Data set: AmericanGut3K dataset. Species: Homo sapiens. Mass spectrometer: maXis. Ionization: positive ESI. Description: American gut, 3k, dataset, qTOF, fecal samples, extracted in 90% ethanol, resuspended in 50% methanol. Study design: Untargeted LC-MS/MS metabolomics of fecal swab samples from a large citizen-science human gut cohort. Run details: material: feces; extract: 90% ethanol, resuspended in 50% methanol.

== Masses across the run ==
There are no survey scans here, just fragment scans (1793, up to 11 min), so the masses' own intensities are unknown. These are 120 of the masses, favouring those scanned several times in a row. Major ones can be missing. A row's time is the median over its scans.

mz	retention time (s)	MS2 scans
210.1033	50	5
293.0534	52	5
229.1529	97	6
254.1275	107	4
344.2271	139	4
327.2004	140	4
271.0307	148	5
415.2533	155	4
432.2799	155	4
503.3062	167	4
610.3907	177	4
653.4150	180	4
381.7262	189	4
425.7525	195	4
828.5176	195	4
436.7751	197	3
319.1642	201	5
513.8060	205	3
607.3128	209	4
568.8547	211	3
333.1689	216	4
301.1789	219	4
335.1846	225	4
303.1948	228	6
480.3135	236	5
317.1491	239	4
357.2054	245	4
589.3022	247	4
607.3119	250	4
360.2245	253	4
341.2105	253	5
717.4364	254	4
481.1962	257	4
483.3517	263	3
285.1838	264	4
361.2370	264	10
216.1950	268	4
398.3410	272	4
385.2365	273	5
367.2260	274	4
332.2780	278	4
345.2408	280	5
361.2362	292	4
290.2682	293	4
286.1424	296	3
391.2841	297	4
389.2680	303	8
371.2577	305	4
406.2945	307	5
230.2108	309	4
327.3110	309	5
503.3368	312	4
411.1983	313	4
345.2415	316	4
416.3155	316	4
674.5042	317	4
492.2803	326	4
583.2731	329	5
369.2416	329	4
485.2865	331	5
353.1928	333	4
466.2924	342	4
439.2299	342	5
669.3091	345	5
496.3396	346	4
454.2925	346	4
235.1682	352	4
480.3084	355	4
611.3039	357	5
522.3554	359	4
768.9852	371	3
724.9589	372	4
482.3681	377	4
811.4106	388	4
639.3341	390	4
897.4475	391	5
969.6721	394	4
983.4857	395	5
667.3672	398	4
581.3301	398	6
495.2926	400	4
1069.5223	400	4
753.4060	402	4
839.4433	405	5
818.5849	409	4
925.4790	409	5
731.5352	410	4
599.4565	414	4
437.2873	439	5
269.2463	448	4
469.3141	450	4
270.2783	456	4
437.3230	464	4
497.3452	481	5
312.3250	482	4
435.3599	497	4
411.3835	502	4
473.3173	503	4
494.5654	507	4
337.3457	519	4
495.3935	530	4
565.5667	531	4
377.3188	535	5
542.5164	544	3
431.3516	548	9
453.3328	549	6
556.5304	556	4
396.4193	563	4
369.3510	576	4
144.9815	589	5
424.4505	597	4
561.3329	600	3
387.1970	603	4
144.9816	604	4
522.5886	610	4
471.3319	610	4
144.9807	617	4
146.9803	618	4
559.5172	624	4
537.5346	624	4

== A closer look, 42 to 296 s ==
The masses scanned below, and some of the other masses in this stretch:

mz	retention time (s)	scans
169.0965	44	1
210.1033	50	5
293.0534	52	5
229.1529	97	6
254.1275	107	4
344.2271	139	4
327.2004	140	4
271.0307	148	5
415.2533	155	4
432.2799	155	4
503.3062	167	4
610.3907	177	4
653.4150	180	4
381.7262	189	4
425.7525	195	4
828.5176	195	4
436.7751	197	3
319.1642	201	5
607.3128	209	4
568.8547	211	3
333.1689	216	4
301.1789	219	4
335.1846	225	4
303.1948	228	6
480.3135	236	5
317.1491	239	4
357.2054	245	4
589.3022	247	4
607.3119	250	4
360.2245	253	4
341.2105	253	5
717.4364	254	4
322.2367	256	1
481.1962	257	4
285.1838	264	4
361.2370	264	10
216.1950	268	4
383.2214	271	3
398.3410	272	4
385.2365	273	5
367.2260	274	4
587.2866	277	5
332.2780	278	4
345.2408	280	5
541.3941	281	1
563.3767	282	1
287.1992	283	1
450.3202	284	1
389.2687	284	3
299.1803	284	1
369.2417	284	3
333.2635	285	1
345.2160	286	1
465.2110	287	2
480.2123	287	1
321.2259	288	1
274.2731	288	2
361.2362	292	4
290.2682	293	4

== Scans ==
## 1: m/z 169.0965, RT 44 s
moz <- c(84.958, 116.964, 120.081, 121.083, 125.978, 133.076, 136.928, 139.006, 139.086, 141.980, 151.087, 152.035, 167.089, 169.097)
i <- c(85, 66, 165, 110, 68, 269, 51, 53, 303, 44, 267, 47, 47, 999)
C8H13N2O2+; most likely C8H12N2O2 as [M+H]+. No structure assigned.
Annotated peaks:
  169.097 C8H13N2O2+ precursor
  151.087 C8H11N2O+ loss of H2O
  139.086 C7H11N2O+ loss of CH2O
  133.076 C8H9N2+ loss of 2 H2O
Chance of each structure for C8H12N2O2 [M+H]+:
  2-[5-(2-hydroxyethyl)pyrazin-2-yl]ethanol, OCCc1cnc(CCO)cn1 (0.26)
  Cc1cnc(CCO)c(CO)n1 (in silico) (0.05)
  something else (0.69)

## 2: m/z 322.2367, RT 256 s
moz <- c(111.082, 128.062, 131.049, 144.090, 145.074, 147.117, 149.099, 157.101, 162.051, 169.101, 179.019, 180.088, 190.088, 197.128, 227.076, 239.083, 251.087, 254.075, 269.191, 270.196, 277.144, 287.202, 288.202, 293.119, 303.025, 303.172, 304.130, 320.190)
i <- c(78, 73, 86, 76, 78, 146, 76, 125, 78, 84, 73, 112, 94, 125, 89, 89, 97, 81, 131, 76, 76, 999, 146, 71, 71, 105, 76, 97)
Composition C19H32NO3+; not identified further.

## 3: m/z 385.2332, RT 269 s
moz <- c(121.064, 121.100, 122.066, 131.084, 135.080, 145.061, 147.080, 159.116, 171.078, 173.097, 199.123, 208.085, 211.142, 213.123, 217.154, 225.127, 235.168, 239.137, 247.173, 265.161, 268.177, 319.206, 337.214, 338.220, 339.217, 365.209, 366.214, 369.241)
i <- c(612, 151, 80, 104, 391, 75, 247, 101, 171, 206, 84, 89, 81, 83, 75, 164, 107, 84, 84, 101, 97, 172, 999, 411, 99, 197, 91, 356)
Ion formula probably C22H34NaO4+. This scan alone may not settle the call.
Annotated peaks:
  337.214 C21H30NaO2+ loss of CH4O2
  235.168 C15H23O2+
  173.097 C12H13O+
  171.078 C10H12NaO+
  159.116 C12H15+
  147.080 C10H11O+
  145.061 C8H10NaO+
  135.080 C9H11O+
  131.084 C10H11+
  121.064 C8H9O+

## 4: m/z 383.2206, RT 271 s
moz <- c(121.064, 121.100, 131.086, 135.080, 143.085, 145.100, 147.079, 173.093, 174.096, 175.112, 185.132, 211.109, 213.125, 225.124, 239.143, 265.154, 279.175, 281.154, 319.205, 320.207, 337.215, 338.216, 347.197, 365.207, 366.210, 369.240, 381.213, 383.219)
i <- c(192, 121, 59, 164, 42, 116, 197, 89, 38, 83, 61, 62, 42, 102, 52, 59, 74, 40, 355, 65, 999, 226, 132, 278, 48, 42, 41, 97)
Composition C24H31O4+; not identified further. Likely class: Steroids and steroid derivatives.
Annotated peaks:
  337.215 C23H29O2+ loss of CH2O2
  319.205 C23H27O+ loss of CH2O2 + H2O
  279.175 C20H23O+
  239.143 C17H19O+
  185.132 C14H17+
  175.112 C12H15O+
  147.079 C10H11O+
  145.100 C11H13+
  143.085 C11H11+
  135.080 C9H11O+
  131.086 C10H11+
  121.064 C8H9O+
Chance of each structure:
  CC(C=CC(=O)O)C1CCC2C3C(O)CC4=CC(=O)C=CC4(C)C3CC(O)C12C as [M+H-H2O]+ (0.10)
  CC(C=CC(=O)O)C1CCC2C3CCC4=CC(=O)C=CC4(C)C3CC(=O)C12C as [M+H]+ (in silico) (0.09)
  something else (0.81)

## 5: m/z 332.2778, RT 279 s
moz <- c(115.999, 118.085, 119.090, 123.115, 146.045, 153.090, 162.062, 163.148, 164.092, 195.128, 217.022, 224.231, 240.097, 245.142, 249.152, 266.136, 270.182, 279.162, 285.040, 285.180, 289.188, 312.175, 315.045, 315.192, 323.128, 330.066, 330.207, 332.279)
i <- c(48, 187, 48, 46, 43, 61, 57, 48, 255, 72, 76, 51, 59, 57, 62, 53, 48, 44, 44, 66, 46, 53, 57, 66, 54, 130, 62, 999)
Ion formula probably C18H38NO4+. This scan alone may not settle the call.

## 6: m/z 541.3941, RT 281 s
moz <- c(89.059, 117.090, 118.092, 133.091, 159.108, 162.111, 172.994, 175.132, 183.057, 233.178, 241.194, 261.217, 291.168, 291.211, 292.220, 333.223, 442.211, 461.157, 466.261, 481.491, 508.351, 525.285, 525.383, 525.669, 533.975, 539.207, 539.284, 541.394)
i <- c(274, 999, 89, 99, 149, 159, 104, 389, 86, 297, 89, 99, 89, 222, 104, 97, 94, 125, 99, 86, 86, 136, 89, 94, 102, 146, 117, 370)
[M+H]+ of C27H56O10, probably PPG (9), CC(O)COC(C)COC(C)COC(C)COC(C)COC(C)COC(C)COC(C)COC(C)CO. Likely class: Organooxygen compounds.
Annotated peaks:
  541.394 C27H57O10+ precursor
  292.220 C22H28+•
  291.211 C22H27+
  241.194 C18H25+
  175.132 C9H19O3+
  117.090 C6H13O2+
  89.059 C4H9O2+ (*COC(C)CO)
Chance of each structure for C27H56O10 [M+H]+:
  PPG (9), CC(O)COC(C)COC(C)COC(C)COC(C)COC(C)COC(C)COC(C)COC(C)CO (0.83)
  something else (0.17)

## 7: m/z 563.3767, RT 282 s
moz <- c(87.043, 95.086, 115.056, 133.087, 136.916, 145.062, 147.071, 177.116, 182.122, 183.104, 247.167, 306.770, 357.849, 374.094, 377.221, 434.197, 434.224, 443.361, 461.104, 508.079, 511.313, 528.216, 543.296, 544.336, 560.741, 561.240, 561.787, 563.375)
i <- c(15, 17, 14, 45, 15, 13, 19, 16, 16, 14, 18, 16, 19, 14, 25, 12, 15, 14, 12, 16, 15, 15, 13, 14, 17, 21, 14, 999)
Appears at about the same time as scan 6, and the two masses fit one molecule, C27H56O10, as [M+H]+ there and [M+Na]+ here. So this ion is probably C27H56NaO10+.

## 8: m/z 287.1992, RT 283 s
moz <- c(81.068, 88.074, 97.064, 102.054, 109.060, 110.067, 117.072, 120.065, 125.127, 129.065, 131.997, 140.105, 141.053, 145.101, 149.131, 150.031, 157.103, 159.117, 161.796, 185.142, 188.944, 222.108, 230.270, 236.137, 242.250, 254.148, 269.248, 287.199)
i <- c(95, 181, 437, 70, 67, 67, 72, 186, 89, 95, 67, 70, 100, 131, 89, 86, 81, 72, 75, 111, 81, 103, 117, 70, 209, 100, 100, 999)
Composition C19H27O2+; not identified further. This scan alone may not settle the call.

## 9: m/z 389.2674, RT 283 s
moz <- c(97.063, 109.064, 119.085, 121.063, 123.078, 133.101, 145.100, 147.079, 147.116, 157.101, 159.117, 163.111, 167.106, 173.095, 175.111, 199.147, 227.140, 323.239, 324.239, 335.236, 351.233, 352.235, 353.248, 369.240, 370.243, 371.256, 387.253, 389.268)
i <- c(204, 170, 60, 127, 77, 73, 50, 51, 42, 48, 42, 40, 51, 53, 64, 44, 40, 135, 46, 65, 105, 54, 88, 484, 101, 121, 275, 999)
C24H37O4+; most likely C24H36O4 as [M+H]+. No structure assigned.

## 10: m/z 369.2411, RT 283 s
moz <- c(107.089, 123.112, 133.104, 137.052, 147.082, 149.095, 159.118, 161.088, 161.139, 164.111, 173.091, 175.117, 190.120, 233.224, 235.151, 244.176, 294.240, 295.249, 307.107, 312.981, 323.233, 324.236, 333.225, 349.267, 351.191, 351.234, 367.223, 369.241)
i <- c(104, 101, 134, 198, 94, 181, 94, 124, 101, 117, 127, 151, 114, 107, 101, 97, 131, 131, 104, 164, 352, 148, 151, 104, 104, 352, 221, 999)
Ion formula probably C24H33O3+. Some main peaks are unassigned, so the spectrum may be mixed.

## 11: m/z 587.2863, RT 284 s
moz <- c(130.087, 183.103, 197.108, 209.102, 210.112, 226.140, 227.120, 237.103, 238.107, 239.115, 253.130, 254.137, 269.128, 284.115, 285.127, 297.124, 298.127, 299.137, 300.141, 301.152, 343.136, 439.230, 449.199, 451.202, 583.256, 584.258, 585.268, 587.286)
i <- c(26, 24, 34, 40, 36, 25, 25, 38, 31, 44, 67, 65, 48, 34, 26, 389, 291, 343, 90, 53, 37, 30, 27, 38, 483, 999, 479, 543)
Ion formula probably C33H39N4O6+.

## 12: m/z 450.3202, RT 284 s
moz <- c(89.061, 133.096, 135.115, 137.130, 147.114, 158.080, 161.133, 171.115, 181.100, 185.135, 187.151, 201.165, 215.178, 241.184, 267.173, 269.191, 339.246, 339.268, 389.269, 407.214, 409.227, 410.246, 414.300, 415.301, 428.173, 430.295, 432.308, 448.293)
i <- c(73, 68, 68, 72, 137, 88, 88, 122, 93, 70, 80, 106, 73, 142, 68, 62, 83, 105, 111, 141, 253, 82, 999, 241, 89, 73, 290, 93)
[M+H]+ of C26H43NO5; a weak lead is glycodeoxycholic acid, CC(CCC(=O)NCC(=O)O)C1CCC2C3CCC4CC(O)CCC4(C)C3CC(O)C12C or something close to it. Likely class: Steroids and steroid derivatives.
Annotated peaks:
  432.308 C26H42NO4+ loss of H2O
  414.300 C26H40NO3+ loss of 2 H2O
  389.269 C24H37O4+ loss of C2H7NO
  339.268 C24H35O+
  215.178 C16H23+
  181.100 C14H13+
  158.080 C7H12NO3+
Chance of each structure for C26H43NO5 [M+H]+:
  glycodeoxycholic acid, CC(CCC(=O)NCC(=O)O)C1CCC2C3CCC4CC(O)CCC4(C)C3CC(O)C12C (0.34)
  something else (0.66)

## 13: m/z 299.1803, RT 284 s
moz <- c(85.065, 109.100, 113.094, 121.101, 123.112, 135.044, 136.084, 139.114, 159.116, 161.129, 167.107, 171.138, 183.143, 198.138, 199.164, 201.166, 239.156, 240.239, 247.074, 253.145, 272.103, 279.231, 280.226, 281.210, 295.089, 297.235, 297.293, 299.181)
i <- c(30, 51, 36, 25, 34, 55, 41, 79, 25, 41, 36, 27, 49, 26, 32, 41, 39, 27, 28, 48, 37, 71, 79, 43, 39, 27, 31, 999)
Small ions: 167.107 C10H15O2+, 159.116 C12H15+, 121.101 C9H13+.

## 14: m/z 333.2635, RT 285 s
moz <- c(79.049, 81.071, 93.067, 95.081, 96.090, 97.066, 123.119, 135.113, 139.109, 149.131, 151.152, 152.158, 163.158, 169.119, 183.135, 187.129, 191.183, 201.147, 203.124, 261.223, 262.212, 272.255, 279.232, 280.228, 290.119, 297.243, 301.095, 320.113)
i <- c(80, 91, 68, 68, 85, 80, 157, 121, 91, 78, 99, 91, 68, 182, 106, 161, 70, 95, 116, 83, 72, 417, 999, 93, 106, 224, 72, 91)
C18H37O5+; most likely C18H36O5 as [M+H]+. No structure assigned.

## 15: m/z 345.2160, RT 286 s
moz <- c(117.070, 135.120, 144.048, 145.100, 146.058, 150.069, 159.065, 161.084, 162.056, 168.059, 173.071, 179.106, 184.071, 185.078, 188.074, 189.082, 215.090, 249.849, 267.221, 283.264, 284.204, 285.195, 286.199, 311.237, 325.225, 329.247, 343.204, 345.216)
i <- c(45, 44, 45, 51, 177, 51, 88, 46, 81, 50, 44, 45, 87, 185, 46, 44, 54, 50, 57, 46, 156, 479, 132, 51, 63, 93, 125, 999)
Ion formula probably C20H29N2O3+. This scan alone may not settle the call.

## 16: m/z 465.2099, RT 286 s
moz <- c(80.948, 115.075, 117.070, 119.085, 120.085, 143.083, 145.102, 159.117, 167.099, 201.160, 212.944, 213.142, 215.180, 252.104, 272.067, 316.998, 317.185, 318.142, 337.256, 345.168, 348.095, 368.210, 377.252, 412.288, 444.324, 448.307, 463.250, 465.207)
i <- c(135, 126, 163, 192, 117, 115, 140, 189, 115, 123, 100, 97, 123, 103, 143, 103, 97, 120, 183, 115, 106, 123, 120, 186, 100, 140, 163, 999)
Ion formula probably C22H34NaO9+. This scan alone may not settle the call.

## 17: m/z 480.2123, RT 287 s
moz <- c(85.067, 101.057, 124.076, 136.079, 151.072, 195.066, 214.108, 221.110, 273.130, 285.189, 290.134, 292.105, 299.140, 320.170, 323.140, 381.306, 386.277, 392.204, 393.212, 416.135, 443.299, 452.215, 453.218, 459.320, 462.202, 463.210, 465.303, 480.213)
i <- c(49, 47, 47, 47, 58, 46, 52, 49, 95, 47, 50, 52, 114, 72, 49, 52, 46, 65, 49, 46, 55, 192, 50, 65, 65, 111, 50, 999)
Ion formula probably C26H30N3O6+.
Annotated peaks:
  480.213 C26H30N3O6+ precursor
  463.210 C26H29N3O5+•
  462.202 C26H28N3O5+ loss of H2O
  452.215 C25H30N3O5+ loss of CO
  416.135 C24H20N2O5+•
  323.140 C19H19N2O3+
  299.140 C17H19N2O3+
  292.105 C14H16N2O5+•
  290.134 C11H20N3O6+
  273.130 C11H19N3O5+•
  214.108 C10H16NO4+
  195.066 C13H9NO+•
  151.072 C4H11N2O4+
  124.076 C7H10NO+

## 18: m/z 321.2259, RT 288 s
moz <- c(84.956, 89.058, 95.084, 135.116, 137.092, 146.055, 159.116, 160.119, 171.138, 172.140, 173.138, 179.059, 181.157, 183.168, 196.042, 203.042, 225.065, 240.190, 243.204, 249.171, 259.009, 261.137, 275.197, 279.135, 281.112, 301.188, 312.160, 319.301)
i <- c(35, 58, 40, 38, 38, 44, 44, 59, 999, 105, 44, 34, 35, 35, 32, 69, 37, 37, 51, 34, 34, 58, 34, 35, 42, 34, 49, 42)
[M+H]+ of C16H32O6, probably 2-[2-[2-(2-hydroxyethoxy)ethoxy]ethoxy]ethyl octanoate, CCCCCCCC(=O)OCCOCCOCCOCCO. Likely class: Fatty Acyls. This scan alone may not settle the call.
Annotated peaks:
  171.138 C10H19O2+ (*CCOC(=O)CCCCCCC)
  159.116 C12H15+
Chance of each structure for C16H32O6 [M+H]+:
  2-[2-[2-(2-hydroxyethoxy)ethoxy]ethoxy]ethyl octanoate, CCCCCCCC(=O)OCCOCCOCCOCCO (0.74)
  something else (0.26)

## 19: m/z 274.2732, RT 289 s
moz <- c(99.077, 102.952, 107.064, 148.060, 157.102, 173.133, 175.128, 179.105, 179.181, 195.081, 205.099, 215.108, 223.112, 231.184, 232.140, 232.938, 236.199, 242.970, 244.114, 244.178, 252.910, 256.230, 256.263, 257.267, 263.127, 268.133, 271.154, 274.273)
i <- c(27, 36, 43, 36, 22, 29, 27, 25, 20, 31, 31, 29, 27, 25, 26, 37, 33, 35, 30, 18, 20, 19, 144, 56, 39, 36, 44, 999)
Ion formula probably C16H36NO2+.

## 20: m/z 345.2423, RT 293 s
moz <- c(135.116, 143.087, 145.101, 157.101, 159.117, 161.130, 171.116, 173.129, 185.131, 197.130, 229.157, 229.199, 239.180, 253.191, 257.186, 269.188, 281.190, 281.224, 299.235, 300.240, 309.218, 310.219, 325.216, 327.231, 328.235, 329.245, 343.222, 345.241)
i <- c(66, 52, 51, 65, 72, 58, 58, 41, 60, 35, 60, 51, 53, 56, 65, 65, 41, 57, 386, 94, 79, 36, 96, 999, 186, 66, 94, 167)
Composition C22H33O3+; not identified further.
Annotated peaks:
  345.241 C22H33O3+ precursor
  327.231 C22H31O2+ loss of H2O
  299.235 C21H31O+ loss of CH2O2
  281.190 C20H25O+
  239.180 C18H23+
  171.116 C13H15+
  159.117 C12H15+
  157.101 C12H13+
  145.101 C11H13+
  135.116 C10H15+

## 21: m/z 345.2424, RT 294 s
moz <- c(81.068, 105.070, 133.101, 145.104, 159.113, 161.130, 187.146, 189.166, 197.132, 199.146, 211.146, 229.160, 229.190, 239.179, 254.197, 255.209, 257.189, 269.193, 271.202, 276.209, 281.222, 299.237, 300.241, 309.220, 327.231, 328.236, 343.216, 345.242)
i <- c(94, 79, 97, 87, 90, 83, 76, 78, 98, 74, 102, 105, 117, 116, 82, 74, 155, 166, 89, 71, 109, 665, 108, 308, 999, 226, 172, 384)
Composition C22H33O3+; not identified further.
Annotated peaks:
  345.242 C22H33O3+ precursor
  327.231 C22H31O2+ loss of H2O
  309.220 C22H29O+ loss of 2 H2O
  299.237 C21H31O+ loss of CH2O2
  257.189 C18H25O+ loss of C4H8O2
  255.209 C19H27+ loss of C3H6O3
  239.179 C18H23+
  229.160 C16H21O+
  199.146 C15H19+
  197.132 C15H17+
  133.101 C10H13+
  105.070 C8H9+
Chance of each structure for C22H32O3 [M+H]+:
  CC(C(=O)O)C1CCC2C3CC(=O)C45CC4CCC5(C)C3CCC12C (0.06)
  3-oxo-23,24-bisnor-4-cholenoate, CC(C(=O)O)C1CCC2C3CCC4=CC(=O)CCC4(C)C3CCC12C (0.04)
  CC1C(=O)OC2CC3C4CCC5CC(=O)CCC5(C)C4CCC3(C)C21 (0.04)
  Micranoic Acid B, C=C(C)C1CCC2C3(C)CCC(=O)C3(C)CCC23CC13CCC(=O)O (0.03)
  something else (0.83)

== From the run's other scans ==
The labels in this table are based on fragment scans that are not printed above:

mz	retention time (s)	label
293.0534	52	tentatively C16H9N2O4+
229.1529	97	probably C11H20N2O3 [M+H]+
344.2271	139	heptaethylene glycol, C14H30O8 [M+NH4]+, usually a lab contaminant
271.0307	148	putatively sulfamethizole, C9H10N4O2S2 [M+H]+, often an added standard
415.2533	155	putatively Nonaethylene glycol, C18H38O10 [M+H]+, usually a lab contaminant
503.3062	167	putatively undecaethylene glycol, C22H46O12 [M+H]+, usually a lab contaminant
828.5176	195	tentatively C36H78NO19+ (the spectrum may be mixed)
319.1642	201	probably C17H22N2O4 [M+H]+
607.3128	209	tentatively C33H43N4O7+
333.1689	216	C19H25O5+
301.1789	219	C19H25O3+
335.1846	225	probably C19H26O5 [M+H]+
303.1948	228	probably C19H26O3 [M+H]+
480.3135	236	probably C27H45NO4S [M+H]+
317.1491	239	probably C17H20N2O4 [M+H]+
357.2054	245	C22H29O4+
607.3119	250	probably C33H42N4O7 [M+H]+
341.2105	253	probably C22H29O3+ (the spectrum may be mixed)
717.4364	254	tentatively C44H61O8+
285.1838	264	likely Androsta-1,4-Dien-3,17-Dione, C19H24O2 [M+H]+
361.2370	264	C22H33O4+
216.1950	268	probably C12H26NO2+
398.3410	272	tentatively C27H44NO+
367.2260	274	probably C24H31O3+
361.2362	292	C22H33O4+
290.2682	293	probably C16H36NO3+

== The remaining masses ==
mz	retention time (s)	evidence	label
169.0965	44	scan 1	probably C8H12N2O2 [M+H]+
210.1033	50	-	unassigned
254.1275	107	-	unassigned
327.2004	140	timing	probably [M+H]+ of the molecule that gives 344.2271 (heptaethylene glycol), usually a lab contaminant
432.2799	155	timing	probably [M+NH4]+ of the molecule that gives 415.2533 (putatively Nonaethylene glycol), usually a lab contaminant
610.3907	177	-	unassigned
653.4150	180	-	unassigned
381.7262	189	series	probably an ethoxylated polymer, one of a series 44.026 Da apart in neutral mass
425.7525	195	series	probably an ethoxylated polymer, one of a series 44.026 Da apart in neutral mass
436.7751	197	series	probably an ethoxylated polymer, one of a series 44.026 Da apart in neutral mass
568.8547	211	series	probably an ethoxylated polymer, one of a series 44.026 Da apart in neutral mass
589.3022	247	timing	probably [M+H-H2O]+ of the molecule that gives 607.3119 (C33H42N4O7)
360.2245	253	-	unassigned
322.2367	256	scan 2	probably C19H32NO3+
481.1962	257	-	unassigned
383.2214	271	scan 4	C24H31O4+
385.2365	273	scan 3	tentatively C22H34NaO4+
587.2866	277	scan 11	tentatively C33H39N4O6+
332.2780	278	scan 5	tentatively C18H38NO4+
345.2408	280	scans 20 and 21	C22H33O3+
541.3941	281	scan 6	likely PPG (9), C27H56O10 [M+H]+, usually a lab contaminant
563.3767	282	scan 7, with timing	probably [M+Na]+ of the molecule that gives 541.3941 (likely PPG (9)), usually a lab contaminant
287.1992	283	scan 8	probably C19H27O2+
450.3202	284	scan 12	tentatively glycodeoxycholic acid or an isomer, C26H43NO5 [M+H]+
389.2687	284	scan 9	probably C24H36O4 [M+H]+
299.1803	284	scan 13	unassigned
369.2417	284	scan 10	tentatively C24H33O3+ (the spectrum may be mixed)
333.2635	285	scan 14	probably C18H36O5 [M+H]+
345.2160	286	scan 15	tentatively C20H29N2O3+
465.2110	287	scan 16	tentatively C22H34NaO9+
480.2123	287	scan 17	tentatively C26H30N3O6+
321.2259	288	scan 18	likely 2-[2-[2-(2-hydroxyethoxy)ethoxy]ethoxy]ethyl octanoate, C16H32O6 [M+H]+, usually a lab contaminant
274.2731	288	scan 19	tentatively C16H36NO2+

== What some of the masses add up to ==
- At 139 s, 2 masses probably come from one molecule, heptaethylene glycol (C14H30O8), usually a lab contaminant: 344.2271 [M+NH4]+ and 327.2004 [M+H]+.
- At 155 s, 2 masses probably come from one molecule, putatively Nonaethylene glycol (C18H38O10), usually a lab contaminant: 415.2533 [M+H]+ and 432.2799 [M+NH4]+.
- At 250 s, 2 masses probably come from one molecule, C33H42N4O7: 607.3119 [M+H]+ and 589.3022 [M+H-H2O]+.
- At 281 s, 2 masses probably come from one molecule, likely PPG (9) (C27H56O10), usually a lab contaminant: 541.3941 [M+H]+ and 563.3767 [M+Na]+.